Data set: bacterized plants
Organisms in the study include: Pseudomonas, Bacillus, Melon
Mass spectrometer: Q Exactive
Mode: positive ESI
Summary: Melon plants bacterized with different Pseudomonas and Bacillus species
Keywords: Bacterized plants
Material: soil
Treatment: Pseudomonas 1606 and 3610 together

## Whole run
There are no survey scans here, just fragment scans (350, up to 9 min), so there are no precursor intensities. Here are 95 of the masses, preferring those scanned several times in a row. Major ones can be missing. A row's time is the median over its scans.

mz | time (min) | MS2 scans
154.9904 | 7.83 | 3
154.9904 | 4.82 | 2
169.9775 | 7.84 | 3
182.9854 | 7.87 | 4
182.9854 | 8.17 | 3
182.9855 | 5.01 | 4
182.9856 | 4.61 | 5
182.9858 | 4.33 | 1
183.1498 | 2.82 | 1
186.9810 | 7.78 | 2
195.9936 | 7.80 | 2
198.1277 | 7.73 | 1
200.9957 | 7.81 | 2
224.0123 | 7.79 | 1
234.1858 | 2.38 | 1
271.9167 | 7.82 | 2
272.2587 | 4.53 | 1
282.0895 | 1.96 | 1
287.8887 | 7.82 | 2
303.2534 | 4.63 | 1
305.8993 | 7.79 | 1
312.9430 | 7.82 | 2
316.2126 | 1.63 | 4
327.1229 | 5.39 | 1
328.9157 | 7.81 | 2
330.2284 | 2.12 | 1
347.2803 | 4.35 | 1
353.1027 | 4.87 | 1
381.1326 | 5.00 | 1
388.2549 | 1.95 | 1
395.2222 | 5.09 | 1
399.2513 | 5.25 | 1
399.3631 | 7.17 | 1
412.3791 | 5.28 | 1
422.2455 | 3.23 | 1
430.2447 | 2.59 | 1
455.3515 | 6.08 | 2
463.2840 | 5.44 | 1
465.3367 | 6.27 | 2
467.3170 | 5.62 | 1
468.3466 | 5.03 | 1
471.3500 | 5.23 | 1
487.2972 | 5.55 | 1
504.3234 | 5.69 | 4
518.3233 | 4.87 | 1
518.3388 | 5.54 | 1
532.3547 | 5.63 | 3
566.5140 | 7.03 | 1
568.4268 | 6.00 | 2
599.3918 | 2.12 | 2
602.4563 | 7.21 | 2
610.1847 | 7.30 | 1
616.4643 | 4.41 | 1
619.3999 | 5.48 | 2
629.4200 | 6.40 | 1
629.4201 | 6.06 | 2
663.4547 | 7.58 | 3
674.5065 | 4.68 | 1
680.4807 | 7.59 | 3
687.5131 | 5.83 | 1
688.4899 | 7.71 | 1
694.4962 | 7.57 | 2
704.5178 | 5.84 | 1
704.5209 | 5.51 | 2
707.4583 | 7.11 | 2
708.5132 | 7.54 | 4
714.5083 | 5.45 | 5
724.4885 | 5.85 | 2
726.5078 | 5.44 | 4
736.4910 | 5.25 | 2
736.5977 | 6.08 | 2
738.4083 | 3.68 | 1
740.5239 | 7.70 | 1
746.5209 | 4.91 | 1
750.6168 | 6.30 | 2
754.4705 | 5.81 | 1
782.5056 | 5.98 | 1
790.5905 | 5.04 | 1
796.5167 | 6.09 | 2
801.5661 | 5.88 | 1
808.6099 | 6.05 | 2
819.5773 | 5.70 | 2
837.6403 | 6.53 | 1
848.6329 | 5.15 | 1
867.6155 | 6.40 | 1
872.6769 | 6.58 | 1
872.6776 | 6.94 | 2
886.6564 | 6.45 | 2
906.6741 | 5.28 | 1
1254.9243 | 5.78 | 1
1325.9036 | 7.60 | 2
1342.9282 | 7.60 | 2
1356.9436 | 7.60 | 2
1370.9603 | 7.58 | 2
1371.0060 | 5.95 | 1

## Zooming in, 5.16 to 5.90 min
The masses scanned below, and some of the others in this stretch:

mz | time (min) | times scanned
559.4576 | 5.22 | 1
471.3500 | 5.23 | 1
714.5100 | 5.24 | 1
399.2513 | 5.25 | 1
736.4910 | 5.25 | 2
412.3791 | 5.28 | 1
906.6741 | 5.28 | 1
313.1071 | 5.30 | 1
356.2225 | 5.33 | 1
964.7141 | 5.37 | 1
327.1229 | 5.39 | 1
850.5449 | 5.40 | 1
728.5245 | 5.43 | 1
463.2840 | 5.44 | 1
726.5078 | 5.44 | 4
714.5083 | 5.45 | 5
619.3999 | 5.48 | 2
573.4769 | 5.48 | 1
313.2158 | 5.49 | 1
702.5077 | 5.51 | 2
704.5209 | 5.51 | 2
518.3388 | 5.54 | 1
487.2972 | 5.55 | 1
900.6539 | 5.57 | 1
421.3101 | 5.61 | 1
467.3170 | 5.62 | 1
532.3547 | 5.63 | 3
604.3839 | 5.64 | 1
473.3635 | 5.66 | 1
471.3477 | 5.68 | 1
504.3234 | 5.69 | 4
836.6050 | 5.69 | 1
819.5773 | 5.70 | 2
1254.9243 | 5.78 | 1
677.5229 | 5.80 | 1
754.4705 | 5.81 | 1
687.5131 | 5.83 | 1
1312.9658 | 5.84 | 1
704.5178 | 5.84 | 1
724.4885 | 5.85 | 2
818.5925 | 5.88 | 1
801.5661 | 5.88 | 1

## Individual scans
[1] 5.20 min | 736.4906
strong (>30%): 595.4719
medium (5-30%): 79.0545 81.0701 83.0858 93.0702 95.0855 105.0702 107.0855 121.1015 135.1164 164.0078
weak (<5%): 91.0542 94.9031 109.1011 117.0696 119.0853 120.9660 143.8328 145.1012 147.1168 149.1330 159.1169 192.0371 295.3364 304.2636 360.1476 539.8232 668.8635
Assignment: [M+H]+ of PE 36:6, C41H70NO8P (rule-based lipid annotation). Only the total of carbons and double bonds is known.
Peak formulas, by exact mass: 595.4719 C39H63O4+ | 304.2636 C20H34NO+ | 147.1168 C11H15+ | 145.1012 C11H13+ | 135.1164 C10H15+ | 121.1015 C9H13+ | 119.0853 C9H11+ | 109.1011 C8H13+ | 107.0855 C8H11+ | 105.0702 C8H9+ | 95.0855 C7H11+ | 93.0702 C7H9+ | 83.0858 C6H11+ | 81.0701 C6H9+ | 79.0545 C6H7+

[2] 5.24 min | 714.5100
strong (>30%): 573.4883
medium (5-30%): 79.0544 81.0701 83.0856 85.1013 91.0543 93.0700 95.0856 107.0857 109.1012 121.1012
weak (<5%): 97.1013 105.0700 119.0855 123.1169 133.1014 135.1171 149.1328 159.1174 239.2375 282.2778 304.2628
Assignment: [M+H]+ of PE 34:3, C39H72NO8P (rule-based lipid annotation).
Peak formulas, by exact mass: 573.4883 C37H65O4+ | 304.2628 C20H34NO+ | 135.1171 C10H15+ | 121.1012 C9H13+ | 119.0855 C9H11+ | 109.1012 C8H13+ | 107.0857 C8H11+ | 105.0700 C8H9+ | 97.1013 C7H13+ | 95.0856 C7H11+ | 93.0700 C7H9+ | 91.0543 C7H7+ | 85.1013 C6H13+ | 83.0856 C6H11+ | 81.0701 C6H9+ | 79.0544 C6H7+

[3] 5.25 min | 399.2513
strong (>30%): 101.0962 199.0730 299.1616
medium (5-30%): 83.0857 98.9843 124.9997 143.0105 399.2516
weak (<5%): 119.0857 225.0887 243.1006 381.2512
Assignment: Putatively Tri(butoxyethyl)phosphate (C18H39O7P, [M+H]+): CCCCOCCOP(=O)(OCCOCCCC)OCCOCCCC.
Peak formulas, by exact mass: 399.2516 precursor | 299.1616 C12H28O6P+ from *OP(=O)(OCCOCCCC)OCCOCCCC | 243.1006 C8H20O6P+ | 225.0887 C8H18O5P+ | 199.0730 C6H16O5P+ | 143.0105 C2H8O5P+ | 124.9997 C2H6O4P+ | 101.0962 C6H13O+ from *CCOCCCC | 98.9843 H4O4P+ | 83.0857 C6H11+

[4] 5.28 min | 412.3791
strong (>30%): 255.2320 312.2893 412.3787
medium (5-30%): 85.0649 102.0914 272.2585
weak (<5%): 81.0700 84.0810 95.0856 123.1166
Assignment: Likely formula C25H49NO3 ([M+H]+, ion C25H50NO3+).
Ranked candidates for C25H49NO3 [M+H]+: CCCCCCCCCCCCCC(=O)OCCN1C(C)(C)CC(O)CC1(C)C (in silico) (0.18) | none of these (0.82)
Peak formulas, by exact mass: 412.3787 precursor | 312.2893 C19H38NO2+ | 272.2585 C16H34NO2+ | 255.2320 C16H31O2+ | 123.1166 C9H15+ | 102.0914 C5H12NO+ | 85.0649 C5H9O+ | 81.0700 C6H9+

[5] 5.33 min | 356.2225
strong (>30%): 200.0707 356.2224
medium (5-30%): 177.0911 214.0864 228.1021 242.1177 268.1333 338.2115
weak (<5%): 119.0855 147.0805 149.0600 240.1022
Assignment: Composition C22H30NO3+; not identified further.
Peak formulas, by exact mass: 356.2224 precursor | 338.2115 C22H28NO2+ | 268.1333 C17H18NO2+ | 242.1177 C15H16NO2+ | 228.1021 C14H14NO2+ | 214.0864 C13H12NO2+ | 200.0707 C12H10NO2+ | 177.0911 C11H13O2+

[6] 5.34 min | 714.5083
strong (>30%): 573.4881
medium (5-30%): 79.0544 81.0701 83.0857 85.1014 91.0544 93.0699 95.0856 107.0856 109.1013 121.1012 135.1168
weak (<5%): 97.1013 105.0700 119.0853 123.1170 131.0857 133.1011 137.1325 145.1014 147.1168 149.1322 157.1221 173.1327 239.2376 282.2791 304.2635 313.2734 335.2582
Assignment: Level 3: PE 34:3 | C39H72NO8P | [M+H]+.
Peak formulas, by exact mass: 573.4881 C37H65O4+ | 239.2376 C16H31O+ | 135.1168 C10H15+ | 123.1170 C9H15+ | 121.1012 C9H13+ | 119.0853 C9H11+ | 109.1013 C8H13+ | 107.0856 C8H11+ | 105.0700 C8H9+ | 97.1013 C7H13+ | 95.0856 C7H11+ | 93.0699 C7H9+ | 91.0544 C7H7+ | 85.1014 C6H13+ | 83.0857 C6H11+ | 81.0701 C6H9+ | 79.0544 C6H7+

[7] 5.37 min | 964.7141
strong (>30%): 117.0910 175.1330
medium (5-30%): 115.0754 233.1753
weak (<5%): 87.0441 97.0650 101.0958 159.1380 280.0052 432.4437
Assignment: Likely CC(O)COC(C)COC(C)COC(C)COC(C)COC(C)COC(C)COC(C)COC(C)COC(C)COC(C)COC(C)COC(C)COC(C)COC(C)COC(C)CO (C48H98O17, [M+NH4]+).
Ranked candidates for C48H98O17 [M+NH4]+: CC(O)COC(C)COC(C)COC(C)COC(C)COC(C)COC(C)COC(C)COC(C)COC(C)COC(C)COC(C)COC(C)COC(C)COC(C)COC(C)CO (0.75) | none of these (0.25)
Peak formulas, by exact mass: 233.1753 C12H25O4+ | 175.1330 C9H19O3+ | 117.0910 C6H13O2+ | 115.0754 C6H11O2+

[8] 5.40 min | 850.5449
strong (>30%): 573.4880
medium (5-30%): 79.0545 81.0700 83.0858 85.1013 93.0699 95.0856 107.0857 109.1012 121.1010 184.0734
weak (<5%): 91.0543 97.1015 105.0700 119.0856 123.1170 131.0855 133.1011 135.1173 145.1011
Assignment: Fragments are those of a phosphatidylinositol. Mass fits PI 34:3, C43H77O13P, as [M+NH4]+. Sum composition; the individual chains are not resolved.
Peak formulas, by exact mass: 573.4880 C37H65O4+ | 135.1173 C10H15+ | 123.1170 C9H15+ | 121.1010 C9H13+ | 109.1012 C8H13+ | 107.0857 C8H11+ | 95.0856 C7H11+ | 93.0699 C7H9+ | 85.1013 C6H13+ | 83.0858 C6H11+ | 81.0700 C6H9+ | 79.0545 C6H7+

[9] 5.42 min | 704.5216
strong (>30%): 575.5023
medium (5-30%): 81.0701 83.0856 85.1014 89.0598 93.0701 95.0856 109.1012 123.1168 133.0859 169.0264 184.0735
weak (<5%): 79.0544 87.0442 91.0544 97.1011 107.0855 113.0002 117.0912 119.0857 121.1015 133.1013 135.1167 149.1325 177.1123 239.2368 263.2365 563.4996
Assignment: Composition C38H75NO8P+; not identified further.
Peak formulas, by exact mass: 575.5023 C37H67O4+ | 184.0735 C5H15NO4P+ | 169.0264 C4H10O5P+ | 123.1168 C9H15+ | 121.1015 C9H13+ | 117.0912 C6H13O2+ | 109.1012 C8H13+ | 107.0855 C8H11+ | 97.1011 C7H13+ | 95.0856 C7H11+ | 93.0701 C7H9+ | 87.0442 C4H7O2+ | 85.1014 C6H13+ | 83.0856 C6H11+ | 81.0701 C6H9+ | 79.0544 C6H7+

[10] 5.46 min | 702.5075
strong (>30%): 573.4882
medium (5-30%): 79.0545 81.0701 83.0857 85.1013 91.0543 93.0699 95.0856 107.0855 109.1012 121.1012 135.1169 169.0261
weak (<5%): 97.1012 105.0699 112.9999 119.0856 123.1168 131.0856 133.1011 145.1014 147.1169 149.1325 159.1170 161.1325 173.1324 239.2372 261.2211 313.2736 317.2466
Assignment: Composition C38H73NO8P+; not identified further. Likely class: Glycerophospholipids.
Peak formulas, by exact mass: 573.4882 C37H65O4+ | 169.0261 C4H10O5P+ | 135.1169 C10H15+ | 123.1168 C9H15+ | 121.1012 C9H13+ | 119.0856 C9H11+ | 109.1012 C8H13+ | 107.0855 C8H11+ | 105.0699 C8H9+ | 97.1012 C7H13+ | 95.0856 C7H11+ | 93.0699 C7H9+ | 91.0543 C7H7+ | 85.1013 C6H13+ | 83.0857 C6H11+ | 81.0701 C6H9+ | 79.0545 C6H7+

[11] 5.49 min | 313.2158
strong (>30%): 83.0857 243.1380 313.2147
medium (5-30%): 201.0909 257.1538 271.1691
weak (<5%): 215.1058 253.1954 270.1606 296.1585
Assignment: Composition C21H29O2+; not identified further.
Ranked candidates for C21H28O2 [M+H]+: COc1cc2c(OC)cc3c(c2cc1C(C)C)CCCC3(C)C (0.07) | COc1cc2c3c(cc(OC)c2cc1C(C)C)C(C)(C)CCC3 (0.05) | COc1c(C(C)C)cc2ccc3c(c2c1OC)CCCC3(C)C (0.05) | COc1cc2c(cc1C(C)C)C(=O)C=C1C(C)(C)CCCC12C (0.03) | none of these (0.80)
Peak formulas, by exact mass: 313.2147 precursor | 271.1691 C18H23O2+ | 257.1538 C17H21O2+ | 243.1380 C16H19O2+ | 215.1058 C14H15O2+ | 201.0909 C13H13O2+ | 83.0857 C6H11+

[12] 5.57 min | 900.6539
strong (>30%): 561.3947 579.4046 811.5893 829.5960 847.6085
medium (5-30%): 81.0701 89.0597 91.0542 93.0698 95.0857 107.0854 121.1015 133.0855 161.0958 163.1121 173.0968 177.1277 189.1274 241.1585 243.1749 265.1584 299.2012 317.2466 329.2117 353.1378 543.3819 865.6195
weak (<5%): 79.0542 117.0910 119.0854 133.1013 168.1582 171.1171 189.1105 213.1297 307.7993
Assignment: Low-mass fragments fit 121.1015 C9H13+, 107.0854 C8H11+, 95.0857 C7H11+, 93.0698 C7H9+, 91.0542 C7H7+, 89.0597 C4H9O2+, 81.0701 C6H9+.

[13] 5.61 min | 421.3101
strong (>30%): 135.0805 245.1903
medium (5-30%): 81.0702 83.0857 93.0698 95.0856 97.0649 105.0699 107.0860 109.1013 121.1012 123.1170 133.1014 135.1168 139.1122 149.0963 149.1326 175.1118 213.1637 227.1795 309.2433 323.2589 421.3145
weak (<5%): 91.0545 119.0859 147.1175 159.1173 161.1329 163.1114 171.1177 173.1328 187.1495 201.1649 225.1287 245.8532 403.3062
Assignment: Tentative composition C29H41O2+.
Peak formulas, by exact mass: 421.3145 precursor | 245.1903 C17H25O+ | 227.1795 C17H23+ | 213.1637 C16H21+ | 175.1118 C12H15O+ | 161.1329 C12H17+ | 159.1173 C12H15+ | 149.1326 C11H17+ | 149.0963 C10H13O+ | 139.1122 C9H15O+ | 135.1168 C10H15+ | 135.0805 C9H11O+ | 133.1014 C10H13+ | 123.1170 C9H15+ | 121.1012 C9H13+ | 119.0859 C9H11+ | 109.1013 C8H13+ | 107.0860 C8H11+ | 105.0699 C8H9+ | 97.0649 C6H9O+ | 95.0856 C7H11+ | 93.0698 C7H9+ | 91.0545 C7H7+ | 83.0857 C6H11+ | 81.0702 C6H9+

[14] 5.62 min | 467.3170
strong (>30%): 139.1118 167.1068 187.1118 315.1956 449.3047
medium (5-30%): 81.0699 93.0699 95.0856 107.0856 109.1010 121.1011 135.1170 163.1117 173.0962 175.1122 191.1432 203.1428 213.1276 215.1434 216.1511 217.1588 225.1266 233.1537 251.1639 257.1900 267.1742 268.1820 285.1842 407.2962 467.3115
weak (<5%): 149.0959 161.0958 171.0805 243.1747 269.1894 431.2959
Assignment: Composition C30H43O4+; not identified further.
Peak formulas, by exact mass: 467.3115 precursor | 449.3047 C30H41O3+ | 407.2962 C28H39O2+ | 315.1956 C20H27O3+ | 285.1842 C19H25O2+ | 269.1894 C19H25O+ | 267.1742 C19H23O+ | 257.1900 C18H25O+ | 251.1639 C15H23O3+ | 243.1747 C17H23O+ | 233.1537 C15H21O2+ | 225.1266 C16H17O+ | 217.1588 C15H21O+ | 216.1511 C15H20O+• | 215.1434 C15H19O+ | 213.1276 C15H17O+ | 203.1428 C14H19O+ | 191.1432 C13H19O+ | 187.1118 C13H15O+ | 175.1122 C12H15O+ | 173.0962 C12H13O+ | 167.1068 C10H15O2+ | 163.1117 C11H15O+ | 161.0958 C11H13O+ | 149.0959 C10H13O+ | 139.1118 C9H15O+ | 135.1170 C10H15+ | 121.1011 C9H13+ | 109.1010 C8H13+ | 107.0856 C8H11+ | 95.0856 C7H11+ | 93.0699 C7H9+ | 81.0699 C6H9+

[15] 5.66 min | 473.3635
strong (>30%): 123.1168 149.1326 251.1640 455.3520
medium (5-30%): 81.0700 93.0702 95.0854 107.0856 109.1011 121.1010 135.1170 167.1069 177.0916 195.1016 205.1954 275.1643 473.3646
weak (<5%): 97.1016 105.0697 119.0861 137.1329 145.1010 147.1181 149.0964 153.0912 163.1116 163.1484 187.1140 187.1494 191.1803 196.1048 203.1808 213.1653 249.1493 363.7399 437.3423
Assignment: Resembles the [M+H-H2O]+ spectrum of Asiatic Acid (CC1CCC2(C(=O)O)CCC3(C)C(=CCC4C5(C)CC(O)C(O)C(C)(CO)C5CCC43C)C2C1C, m/z 471.3469); the precursor differs by +H2. Ion formula C30H49O4+. Most simply two more hydrogens (a reduced form), position undetermined. The formula is firmer than the structure.
Peak formulas, by exact mass: 473.3646 precursor | 455.3520 C30H47O3+ | 251.1640 C15H23O3+ | 249.1493 C15H21O3+ | 205.1954 C15H25+ | 203.1808 C15H23+ | 195.1016 C11H15O3+ | 191.1803 C14H23+ | 177.0916 C11H13O2+ | 167.1069 C10H15O2+ | 163.1484 C12H19+ | 163.1116 C11H15O+ | 153.0912 C9H13O2+ | 149.1326 C11H17+ | 149.0964 C10H13O+ | 145.1010 C11H13+ | 137.1329 C10H17+ | 135.1170 C10H15+ | 123.1168 C9H15+ | 121.1010 C9H13+ | 119.0861 C9H11+ | 109.1011 C8H13+ | 107.0856 C8H11+ | 105.0697 C8H9+ | 97.1016 C7H13+ | 95.0854 C7H11+ | 93.0702 C7H9+ | 81.0700 C6H9+

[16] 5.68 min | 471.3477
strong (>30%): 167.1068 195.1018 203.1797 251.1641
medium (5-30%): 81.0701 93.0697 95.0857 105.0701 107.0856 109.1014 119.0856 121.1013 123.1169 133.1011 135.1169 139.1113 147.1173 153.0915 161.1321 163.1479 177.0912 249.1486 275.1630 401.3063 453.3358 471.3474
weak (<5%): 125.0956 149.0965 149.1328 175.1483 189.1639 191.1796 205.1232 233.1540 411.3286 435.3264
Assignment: Composition C30H47O4+; not identified further.
Peak formulas, by exact mass: 471.3474 precursor | 453.3358 C30H45O3+ | 401.3063 C26H41O3+ | 275.1630 C17H23O3+ | 251.1641 C15H23O3+ | 249.1486 C15H21O3+ | 203.1797 C15H23+ | 195.1018 C11H15O3+ | 191.1796 C14H23+ | 189.1639 C14H21+ | 177.0912 C11H13O2+ | 167.1068 C10H15O2+ | 163.1479 C12H19+ | 161.1321 C12H17+ | 153.0915 C9H13O2+ | 149.0965 C10H13O+ | 147.1173 C11H15+ | 139.1113 C9H15O+ | 135.1169 C10H15+ | 133.1011 C10H13+ | 123.1169 C9H15+ | 121.1013 C9H13+ | 119.0856 C9H11+ | 109.1014 C8H13+ | 107.0856 C8H11+ | 105.0701 C8H9+ | 95.0857 C7H11+ | 93.0697 C7H9+ | 81.0701 C6H9+

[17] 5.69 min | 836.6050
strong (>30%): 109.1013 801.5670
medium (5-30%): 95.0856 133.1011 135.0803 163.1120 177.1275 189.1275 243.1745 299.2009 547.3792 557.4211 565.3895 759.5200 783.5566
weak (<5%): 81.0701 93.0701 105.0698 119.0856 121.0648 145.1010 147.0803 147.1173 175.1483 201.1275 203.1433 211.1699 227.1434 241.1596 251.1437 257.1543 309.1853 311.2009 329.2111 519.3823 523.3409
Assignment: Likely formula C51H78O8 ([M+NH4]+, ion C51H82NO8+).
Peak formulas, by exact mass: 801.5670 C51H77O7+ | 783.5566 C51H75O6+ | 759.5200 C48H71O7+ | 565.3895 C36H53O5+ | 557.4211 C35H57O5+ | 547.3792 C36H51O4+ | 311.2009 C21H27O2+ | 299.2009 C20H27O2+ | 243.1745 C17H23O+ | 241.1596 C17H21O+ | 189.1275 C13H17O+ | 177.1275 C12H17O+ | 163.1120 C11H15O+ | 135.0803 C9H11O+ | 133.1011 C10H13+ | 109.1013 C8H13+ | 95.0856 C7H11+

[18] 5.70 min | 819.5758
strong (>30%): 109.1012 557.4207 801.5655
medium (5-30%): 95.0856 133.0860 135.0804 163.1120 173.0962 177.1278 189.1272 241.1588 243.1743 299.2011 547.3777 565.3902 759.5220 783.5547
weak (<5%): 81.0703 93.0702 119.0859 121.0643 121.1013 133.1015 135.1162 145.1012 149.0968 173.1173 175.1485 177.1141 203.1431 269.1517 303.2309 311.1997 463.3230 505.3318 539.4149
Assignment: Appears at about the same time as scan 17, and together they fit one molecule, C51H78O8, as [M+NH4]+ there and [M+H]+ here. That would make the ion C51H79O8+.
Peak formulas, by exact mass: 801.5655 C51H77O7+ | 783.5547 C51H75O6+ | 759.5220 C48H71O7+ | 565.3902 C36H53O5+ | 557.4207 C35H57O5+ | 547.3777 C36H51O4+ | 311.1997 C21H27O2+ | 299.2011 C20H27O2+ | 243.1743 C17H23O+ | 241.1588 C17H21O+ | 189.1272 C13H17O+ | 177.1278 C12H17O+ | 173.0962 C12H13O+ | 163.1120 C11H15O+ | 135.0804 C9H11O+ | 109.1012 C8H13+ | 95.0856 C7H11+

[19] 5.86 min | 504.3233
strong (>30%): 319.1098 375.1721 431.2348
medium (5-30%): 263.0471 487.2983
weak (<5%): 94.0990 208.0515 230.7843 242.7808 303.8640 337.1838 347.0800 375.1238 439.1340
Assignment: Tentatively CC(C)(C)c1cc2c(c(C(C)(C)C)c1)OP(=O)(O)Oc1c(cc(C(C)(C)C)cc1C(C)(C)C)C2 (C29H43O4P, [M+NH4]+).
Ranked candidates for C29H43O4P [M+NH4]+: CC(C)(C)c1cc2c(c(C(C)(C)C)c1)OP(=O)(O)Oc1c(cc(C(C)(C)C)cc1C(C)(C)C)C2 (0.63) | none of these (0.37)
Peak formulas, by exact mass: 487.2983 C29H44O4P+ | 431.2348 C25H36O4P+ | 375.1721 C21H28O4P+ | 319.1098 C17H20O4P+ | 263.0471 C13H12O4P+

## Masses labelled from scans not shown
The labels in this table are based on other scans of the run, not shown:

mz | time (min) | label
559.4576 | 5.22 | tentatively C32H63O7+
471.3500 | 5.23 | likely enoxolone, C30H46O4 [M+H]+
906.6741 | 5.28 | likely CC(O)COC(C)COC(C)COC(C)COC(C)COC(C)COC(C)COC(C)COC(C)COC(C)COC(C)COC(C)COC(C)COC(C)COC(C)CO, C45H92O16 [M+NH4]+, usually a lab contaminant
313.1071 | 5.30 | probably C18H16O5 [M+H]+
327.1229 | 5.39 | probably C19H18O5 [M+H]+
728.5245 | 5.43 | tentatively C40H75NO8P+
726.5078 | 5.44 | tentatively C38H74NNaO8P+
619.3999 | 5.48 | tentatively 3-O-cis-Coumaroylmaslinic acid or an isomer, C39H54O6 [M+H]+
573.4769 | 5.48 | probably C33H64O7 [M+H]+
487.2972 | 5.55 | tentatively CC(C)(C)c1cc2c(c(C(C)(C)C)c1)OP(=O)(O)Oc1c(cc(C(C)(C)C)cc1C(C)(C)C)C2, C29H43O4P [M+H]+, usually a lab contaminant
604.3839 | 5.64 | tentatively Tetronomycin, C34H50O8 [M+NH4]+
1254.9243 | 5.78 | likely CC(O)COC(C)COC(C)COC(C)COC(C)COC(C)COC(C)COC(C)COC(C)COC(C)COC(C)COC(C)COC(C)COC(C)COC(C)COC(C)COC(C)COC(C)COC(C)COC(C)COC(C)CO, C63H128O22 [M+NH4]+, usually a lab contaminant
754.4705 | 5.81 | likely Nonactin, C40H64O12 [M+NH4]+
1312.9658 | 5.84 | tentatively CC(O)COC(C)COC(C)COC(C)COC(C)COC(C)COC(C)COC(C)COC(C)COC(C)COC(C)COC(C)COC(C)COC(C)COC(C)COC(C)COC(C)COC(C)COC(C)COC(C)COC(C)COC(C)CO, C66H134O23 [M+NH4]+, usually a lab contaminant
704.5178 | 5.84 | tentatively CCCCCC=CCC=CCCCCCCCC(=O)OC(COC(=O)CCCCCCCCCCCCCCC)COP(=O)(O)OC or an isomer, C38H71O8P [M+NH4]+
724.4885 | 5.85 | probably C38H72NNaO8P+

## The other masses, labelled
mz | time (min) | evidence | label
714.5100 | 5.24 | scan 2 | PE 34:3, C39H72NO8P [M+H]+
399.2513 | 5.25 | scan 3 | putatively Tri(butoxyethyl)phosphate, C18H39O7P [M+H]+, usually a lab contaminant
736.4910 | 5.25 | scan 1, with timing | PE 36:6, C41H70NO8P [M+H]+, though it may just be [M+Na]+ of the molecule that gives 714.5100 (PE 34:3)
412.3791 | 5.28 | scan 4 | probably C25H49NO3 [M+H]+
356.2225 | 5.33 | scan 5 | C22H30NO3+
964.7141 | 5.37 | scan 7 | likely CC(O)COC(C)COC(C)COC(C)COC(C)COC(C)COC(C)COC(C)COC(C)COC(C)COC(C)COC(C)COC(C)COC(C)COC(C)COC(C)CO, C48H98O17 [M+NH4]+, usually a lab contaminant
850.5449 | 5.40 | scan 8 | PI 34:3, C43H77O13P [M+NH4]+
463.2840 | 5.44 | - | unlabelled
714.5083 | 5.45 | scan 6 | PE 34:3, C39H72NO8P [M+H]+
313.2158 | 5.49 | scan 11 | C21H29O2+
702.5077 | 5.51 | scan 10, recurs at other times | C38H73NO8P+ (perhaps background, or a peak's tail)
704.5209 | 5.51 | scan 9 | C38H75NO8P+
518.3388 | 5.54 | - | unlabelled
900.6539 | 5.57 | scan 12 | unlabelled
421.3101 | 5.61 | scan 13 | tentatively C29H41O2+
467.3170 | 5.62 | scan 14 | C30H43O4+
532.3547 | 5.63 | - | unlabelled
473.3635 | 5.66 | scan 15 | C30H49O4+
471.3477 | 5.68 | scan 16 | C30H47O4+
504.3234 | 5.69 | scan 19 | tentatively CC(C)(C)c1cc2c(c(C(C)(C)C)c1)OP(=O)(O)Oc1c(cc(C(C)(C)C)cc1C(C)(C)C)C2, C29H43O4P [M+NH4]+, usually a lab contaminant
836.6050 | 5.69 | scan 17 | probably C51H78O8 [M+NH4]+
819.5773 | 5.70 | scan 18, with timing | probably [M+H]+ of the molecule that gives 836.6050 (C51H78O8)
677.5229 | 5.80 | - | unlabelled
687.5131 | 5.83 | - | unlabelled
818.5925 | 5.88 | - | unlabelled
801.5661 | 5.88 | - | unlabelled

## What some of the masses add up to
- At 5.69 min, 2 masses probably come from one molecule, C51H78O8: 836.6050 [M+NH4]+ and 819.5773 [M+H]+.